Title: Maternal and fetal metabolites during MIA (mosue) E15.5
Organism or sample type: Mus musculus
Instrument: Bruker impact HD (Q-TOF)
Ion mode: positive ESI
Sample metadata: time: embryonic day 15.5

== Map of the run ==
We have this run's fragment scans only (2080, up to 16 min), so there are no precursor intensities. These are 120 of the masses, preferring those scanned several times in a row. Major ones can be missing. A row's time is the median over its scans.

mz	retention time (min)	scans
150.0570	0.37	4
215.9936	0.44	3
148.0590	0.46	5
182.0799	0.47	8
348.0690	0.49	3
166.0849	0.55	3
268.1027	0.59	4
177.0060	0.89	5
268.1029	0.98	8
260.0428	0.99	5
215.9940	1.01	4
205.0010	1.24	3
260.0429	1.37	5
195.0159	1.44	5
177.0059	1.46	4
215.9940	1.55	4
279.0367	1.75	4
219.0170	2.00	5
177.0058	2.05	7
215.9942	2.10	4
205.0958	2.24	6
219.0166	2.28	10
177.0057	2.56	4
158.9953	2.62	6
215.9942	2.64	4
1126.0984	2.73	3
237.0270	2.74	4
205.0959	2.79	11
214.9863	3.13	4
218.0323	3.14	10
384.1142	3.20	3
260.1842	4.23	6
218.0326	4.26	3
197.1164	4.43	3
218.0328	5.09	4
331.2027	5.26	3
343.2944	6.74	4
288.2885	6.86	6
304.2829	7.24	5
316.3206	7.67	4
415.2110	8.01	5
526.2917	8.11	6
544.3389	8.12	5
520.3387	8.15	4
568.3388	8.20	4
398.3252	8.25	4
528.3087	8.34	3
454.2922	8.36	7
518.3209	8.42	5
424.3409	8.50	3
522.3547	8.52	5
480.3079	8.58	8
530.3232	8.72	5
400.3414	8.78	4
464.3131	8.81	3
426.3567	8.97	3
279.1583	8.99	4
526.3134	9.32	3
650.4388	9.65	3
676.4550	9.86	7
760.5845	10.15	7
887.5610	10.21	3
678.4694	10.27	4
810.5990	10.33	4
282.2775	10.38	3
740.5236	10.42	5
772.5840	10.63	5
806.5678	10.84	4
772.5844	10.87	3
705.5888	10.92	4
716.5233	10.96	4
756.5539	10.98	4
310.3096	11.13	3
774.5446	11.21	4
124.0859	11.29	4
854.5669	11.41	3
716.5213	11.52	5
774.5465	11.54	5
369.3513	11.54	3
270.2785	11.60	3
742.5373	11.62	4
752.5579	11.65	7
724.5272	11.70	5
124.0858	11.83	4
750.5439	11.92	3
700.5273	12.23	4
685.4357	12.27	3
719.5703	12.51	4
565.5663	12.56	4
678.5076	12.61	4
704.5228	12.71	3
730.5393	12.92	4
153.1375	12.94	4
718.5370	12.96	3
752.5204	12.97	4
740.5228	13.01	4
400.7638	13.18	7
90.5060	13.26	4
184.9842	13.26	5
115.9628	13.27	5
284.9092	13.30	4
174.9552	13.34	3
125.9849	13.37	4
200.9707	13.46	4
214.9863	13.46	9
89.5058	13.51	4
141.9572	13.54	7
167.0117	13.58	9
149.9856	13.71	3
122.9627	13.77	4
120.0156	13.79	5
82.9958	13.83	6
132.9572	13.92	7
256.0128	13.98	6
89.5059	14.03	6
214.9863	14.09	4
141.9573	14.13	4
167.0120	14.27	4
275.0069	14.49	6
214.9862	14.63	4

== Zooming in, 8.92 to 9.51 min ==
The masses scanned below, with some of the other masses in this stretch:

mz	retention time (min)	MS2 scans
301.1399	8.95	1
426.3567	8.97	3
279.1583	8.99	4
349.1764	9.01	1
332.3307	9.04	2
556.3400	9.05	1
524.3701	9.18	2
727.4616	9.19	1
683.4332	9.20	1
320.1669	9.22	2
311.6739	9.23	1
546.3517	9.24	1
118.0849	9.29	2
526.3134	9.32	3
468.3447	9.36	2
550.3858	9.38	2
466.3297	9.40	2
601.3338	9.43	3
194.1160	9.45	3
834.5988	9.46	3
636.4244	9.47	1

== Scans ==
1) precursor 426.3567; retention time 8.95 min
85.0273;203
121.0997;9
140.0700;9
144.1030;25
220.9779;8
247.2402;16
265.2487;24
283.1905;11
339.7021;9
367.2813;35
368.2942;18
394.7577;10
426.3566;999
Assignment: The ion is C25H48NO4+. Confidence 0.99. Likely class: Fatty Acyls.
Assigned peaks:
- 85.0273 C4H5O2+
- 121.0997 C9H13+
- 140.0700 C7H10NO2+
- 247.2402 C18H31+
- 367.2813 C22H39O4+
- 426.3566 C25H48NO4+ precursor

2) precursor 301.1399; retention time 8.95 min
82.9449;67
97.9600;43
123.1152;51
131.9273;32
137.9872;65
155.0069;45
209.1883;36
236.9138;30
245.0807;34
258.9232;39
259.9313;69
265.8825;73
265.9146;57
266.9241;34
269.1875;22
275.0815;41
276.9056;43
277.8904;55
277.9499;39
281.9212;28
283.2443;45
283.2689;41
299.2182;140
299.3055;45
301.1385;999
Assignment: The ion is C16H22NaO4+. Another ion of the same compound would help confirm this.

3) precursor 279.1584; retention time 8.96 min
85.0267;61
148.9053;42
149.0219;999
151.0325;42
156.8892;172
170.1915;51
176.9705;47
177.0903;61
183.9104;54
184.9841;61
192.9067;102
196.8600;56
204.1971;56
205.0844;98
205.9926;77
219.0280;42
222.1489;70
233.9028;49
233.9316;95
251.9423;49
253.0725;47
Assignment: C16H23O4+; most likely C16H22O4 as [M+H]+. No structure assigned. Confidence 0.92. Likely class: Benzene and substituted derivatives.
Possible structures for C16H22O4 [M+H]+ (probability):
- Dibutyl phthalate, CCCCOC(=O)c1ccccc1C(=O)OCCCC 0.36
- Octyl hydrogen phthalate, CCCCCCCCOC(=O)c1ccccc1C(=O)O 0.04
- Diisobutyl phthalate, CC(C)COC(=O)c1ccccc1C(=O)OCC(C)C 0.03
- other 0.57
Assigned peaks:
- 149.0219 C8H5O3+
- 177.0903 C11H13O2+
- 205.0844 C12H13O3+

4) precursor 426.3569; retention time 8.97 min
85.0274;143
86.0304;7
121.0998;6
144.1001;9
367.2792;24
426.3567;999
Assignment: The ion is C25H48NO4+. Confidence 1.00. Likely class: Fatty Acyls.
Assigned peaks:
- 85.0274 C4H5O2+
- 121.0998 C9H13+
- 144.1001 C7H14NO2+
- 426.3567 C25H48NO4+ precursor

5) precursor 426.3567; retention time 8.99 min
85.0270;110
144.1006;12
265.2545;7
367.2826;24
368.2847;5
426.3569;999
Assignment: Lipid: CAR 18:1 (C25H47NO4, [M+H]+).
Assigned peaks:
- 85.0270 C4H5O2+
- 144.1006 C7H14NO2+
- 367.2826 C22H39O4+
- 426.3569 C25H48NO4+ precursor

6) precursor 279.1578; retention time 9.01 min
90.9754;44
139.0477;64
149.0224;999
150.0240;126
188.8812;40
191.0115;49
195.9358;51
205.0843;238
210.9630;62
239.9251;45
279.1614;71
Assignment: C16H23O4+; most likely C16H22O4 as [M+H]+. No structure assigned. Confidence 0.86. Likely class: Benzene and substituted derivatives. This scan alone may not settle the call.
Possible structures for C16H22O4 [M+H]+ (probability):
- Dibutyl phthalate, CCCCOC(=O)c1ccccc1C(=O)OCCCC 0.32
- Octyl hydrogen phthalate, CCCCCCCCOC(=O)c1ccccc1C(=O)O 0.03
- Diisobutyl phthalate, CC(C)COC(=O)c1ccccc1C(=O)OCC(C)C 0.03
- other 0.62
Assigned peaks:
- 149.0224 C8H5O3+
- 205.0843 C12H13O3+

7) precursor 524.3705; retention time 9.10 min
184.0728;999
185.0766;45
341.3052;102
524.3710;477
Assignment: The ion is C26H55NO7P+. Confidence 1.00. Likely class: Glycerophospholipids.
Assigned peaks:
- 184.0728 C5H15NO4P+
- 341.3052 C24H39N+•
- 524.3710 C26H55NO7P+ precursor

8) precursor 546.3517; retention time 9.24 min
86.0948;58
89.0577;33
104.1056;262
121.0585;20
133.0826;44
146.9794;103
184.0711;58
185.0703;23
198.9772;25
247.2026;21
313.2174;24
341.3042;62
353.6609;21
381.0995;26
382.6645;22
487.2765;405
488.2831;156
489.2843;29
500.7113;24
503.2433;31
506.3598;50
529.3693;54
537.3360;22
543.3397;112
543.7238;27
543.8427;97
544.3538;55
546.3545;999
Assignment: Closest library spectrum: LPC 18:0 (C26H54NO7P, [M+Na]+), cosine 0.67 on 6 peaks; too weak to name it. Tentative formulas, best first: C26H54NNaO7P+, score 0.42. Neutral losses: C3H9N to 487.2765.

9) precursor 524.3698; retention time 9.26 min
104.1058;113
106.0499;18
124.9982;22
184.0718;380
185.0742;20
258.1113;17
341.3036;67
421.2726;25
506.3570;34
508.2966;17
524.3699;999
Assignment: LPC 18:0, C26H54NO7P, [M+H]+; lysophosphatidylcholine by its class-specific fragments. The spectrum gives chain length, not branching or attachment site.
Assigned peaks:
- 104.1058 C5H14NO+
- 106.0499 C3H8NO3+
- 124.9982 C2H6O4P+
- 184.0718 C5H15NO4P+
- 341.3036 C21H41O3+
- 506.3570 C26H53NO6P+
- 524.3699 C26H55NO7P+ precursor

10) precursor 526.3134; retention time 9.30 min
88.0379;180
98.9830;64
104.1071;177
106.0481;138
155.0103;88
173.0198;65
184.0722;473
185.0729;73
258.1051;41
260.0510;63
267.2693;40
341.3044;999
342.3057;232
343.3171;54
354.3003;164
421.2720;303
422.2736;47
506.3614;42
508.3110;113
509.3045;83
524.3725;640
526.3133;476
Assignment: [M+H]+ of LPS 18:0, C24H48NO9P. Confidence 0.92.
Assigned peaks:
- 88.0379 C3H6NO2+
- 98.9830 H4O4P+
- 104.1071 C5H14NO+
- 155.0103 C3H8O5P+
- 173.0198 C3H10O6P+
- 184.0722 C5H15NO4P+
- 260.0510 C6H15NO8P+
- 341.3044 C21H41O3+
- 343.3171 C21H43O3+
- 354.3003 C21H40NO3+
- 526.3133 C24H49NO9P+ precursor

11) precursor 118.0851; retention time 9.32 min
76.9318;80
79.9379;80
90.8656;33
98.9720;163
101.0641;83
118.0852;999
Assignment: Ion formula probably C5H12NO2+. This scan alone may not settle the call.

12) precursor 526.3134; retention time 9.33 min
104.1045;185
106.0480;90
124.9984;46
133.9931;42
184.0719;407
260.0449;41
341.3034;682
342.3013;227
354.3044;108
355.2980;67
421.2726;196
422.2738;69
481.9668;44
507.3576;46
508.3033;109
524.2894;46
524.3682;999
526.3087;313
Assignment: The ion is C24H49NO9P+. Confidence 1.00. Likely class: Glycerophospholipids.
Assigned peaks:
- 124.9984 C2H6O4P+
- 184.0719 C5H15NO4P+
- 341.3034 C21H41O3+
- 508.3033 C24H47NO8P+
- 526.3087 C24H49NO9P+ precursor

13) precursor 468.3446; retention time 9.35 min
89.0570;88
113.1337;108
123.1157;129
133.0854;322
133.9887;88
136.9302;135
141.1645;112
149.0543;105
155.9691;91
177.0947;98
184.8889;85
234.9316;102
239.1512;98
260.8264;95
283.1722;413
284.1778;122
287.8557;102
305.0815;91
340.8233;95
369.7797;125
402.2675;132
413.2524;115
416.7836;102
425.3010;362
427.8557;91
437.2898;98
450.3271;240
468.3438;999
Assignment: Unassigned.

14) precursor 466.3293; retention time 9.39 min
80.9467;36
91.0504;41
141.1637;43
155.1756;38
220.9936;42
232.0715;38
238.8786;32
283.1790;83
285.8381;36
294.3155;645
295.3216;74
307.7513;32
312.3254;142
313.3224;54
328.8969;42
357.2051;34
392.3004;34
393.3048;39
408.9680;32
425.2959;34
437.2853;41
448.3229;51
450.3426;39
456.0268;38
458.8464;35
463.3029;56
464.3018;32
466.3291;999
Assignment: Tentatively the lipid LPE O-18:1 (C23H48NO6P, [M+H]+). Confidence 0.56.
Assigned peaks:
- 141.1637 C10H21+
- 232.0715 C9H15NO4P+
- 294.3155 C20H40N+
- 312.3254 C20H42NO+
- 466.3291 C23H49NO6P+ precursor

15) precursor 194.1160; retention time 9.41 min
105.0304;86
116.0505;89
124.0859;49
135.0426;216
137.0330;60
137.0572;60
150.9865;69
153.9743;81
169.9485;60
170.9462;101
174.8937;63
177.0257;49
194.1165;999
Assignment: Ion formula probably C11H16NO2+. This scan alone may not settle the call.

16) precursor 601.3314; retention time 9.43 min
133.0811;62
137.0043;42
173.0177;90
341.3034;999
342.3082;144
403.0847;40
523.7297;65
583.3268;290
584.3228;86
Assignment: Tentatively the lipid LPI 18:0 (C27H53O12P, [M+H]+). This scan alone may not settle the call. Confidence 0.69.
Assigned peaks:
- 341.3034 C21H41O3+

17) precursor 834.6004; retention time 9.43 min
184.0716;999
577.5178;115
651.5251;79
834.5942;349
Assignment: phosphatidylcholine; PC 40:6; C48H84NO8P; [M+H]+.
Assigned peaks:
- 184.0716 C5H15NO4P+
- 577.5178 C37H69O4+
- 834.5942 C48H85NO8P+ precursor

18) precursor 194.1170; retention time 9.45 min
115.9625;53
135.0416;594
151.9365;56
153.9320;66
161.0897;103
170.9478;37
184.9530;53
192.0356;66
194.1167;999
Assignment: Ion formula probably C11H16NO2+. This scan alone may not settle the call.

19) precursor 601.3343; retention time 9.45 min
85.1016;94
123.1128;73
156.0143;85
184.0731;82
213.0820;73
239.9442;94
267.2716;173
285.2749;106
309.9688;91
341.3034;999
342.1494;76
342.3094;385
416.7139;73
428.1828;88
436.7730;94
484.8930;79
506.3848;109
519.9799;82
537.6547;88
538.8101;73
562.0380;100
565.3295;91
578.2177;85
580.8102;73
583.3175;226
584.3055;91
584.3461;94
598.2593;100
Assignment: Probably LPI 18:0, C27H53O12P, as [M+H]+. Confidence 0.74.
Assigned peaks:
- 85.1016 C6H13+
- 341.3034 C21H41O3+
- 583.3175 C27H52O11P+

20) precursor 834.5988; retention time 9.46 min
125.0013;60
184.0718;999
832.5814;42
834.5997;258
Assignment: phosphatidylcholine; PC 40:6; C48H84NO8P; [M+H]+. Only the total of carbons and double bonds is known.
Assigned peaks:
- 184.0718 C5H15NO4P+
- 834.5997 C48H85NO8P+ precursor

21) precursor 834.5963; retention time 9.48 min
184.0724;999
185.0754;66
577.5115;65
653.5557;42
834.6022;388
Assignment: C48H85NO8P+; most likely C48H84NO8P as [M+H]+. No structure assigned. Confidence 0.94. Likely class: Glycerophospholipids.
Assigned peaks:
- 184.0724 C5H15NO4P+
- 834.6022 C48H85NO8P+ precursor

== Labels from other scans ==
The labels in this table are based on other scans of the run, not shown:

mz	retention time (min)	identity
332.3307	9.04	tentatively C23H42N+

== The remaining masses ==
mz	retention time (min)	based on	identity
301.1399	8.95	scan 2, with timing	probably [M+Na]+ of the molecule that gives 279.1583 (C16H22O4)
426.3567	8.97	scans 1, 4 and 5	CAR 18:1, C25H47NO4 [M+H]+
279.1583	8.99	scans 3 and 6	probably C16H22O4 [M+H]+
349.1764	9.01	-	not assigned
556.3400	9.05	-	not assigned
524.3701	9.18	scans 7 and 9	LPC 18:0, C26H54NO7P [M+H]+
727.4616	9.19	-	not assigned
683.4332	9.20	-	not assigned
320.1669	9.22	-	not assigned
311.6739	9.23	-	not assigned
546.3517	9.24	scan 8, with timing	probably [M+Na]+ of the molecule that gives 524.3701 (LPC 18:0)
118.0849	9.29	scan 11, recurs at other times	tentatively C5H12NO2+ (perhaps background, or a peak's tail)
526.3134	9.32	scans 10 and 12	LPS 18:0, C24H48NO9P [M+H]+
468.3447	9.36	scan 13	not assigned
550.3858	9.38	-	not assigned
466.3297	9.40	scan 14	tentatively LPE O-18:1, C23H48NO6P [M+H]+
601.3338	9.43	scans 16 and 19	likely LPI 18:0, C27H53O12P [M+H]+
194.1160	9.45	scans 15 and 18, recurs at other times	tentatively C11H16NO2+ (perhaps background, or a peak's tail)
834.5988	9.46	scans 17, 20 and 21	PC 40:6, C48H84NO8P [M+H]+
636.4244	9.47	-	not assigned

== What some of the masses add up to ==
- At 8.99 min, 2 masses probably come from one molecule, C16H22O4: 279.1583 [M+H]+ and 301.1399 [M+Na]+.
- At 9.18 min, 2 masses probably come from one molecule, LPC 18:0 (C26H54NO7P): 524.3701 [M+H]+ and 546.3517 [M+Na]+.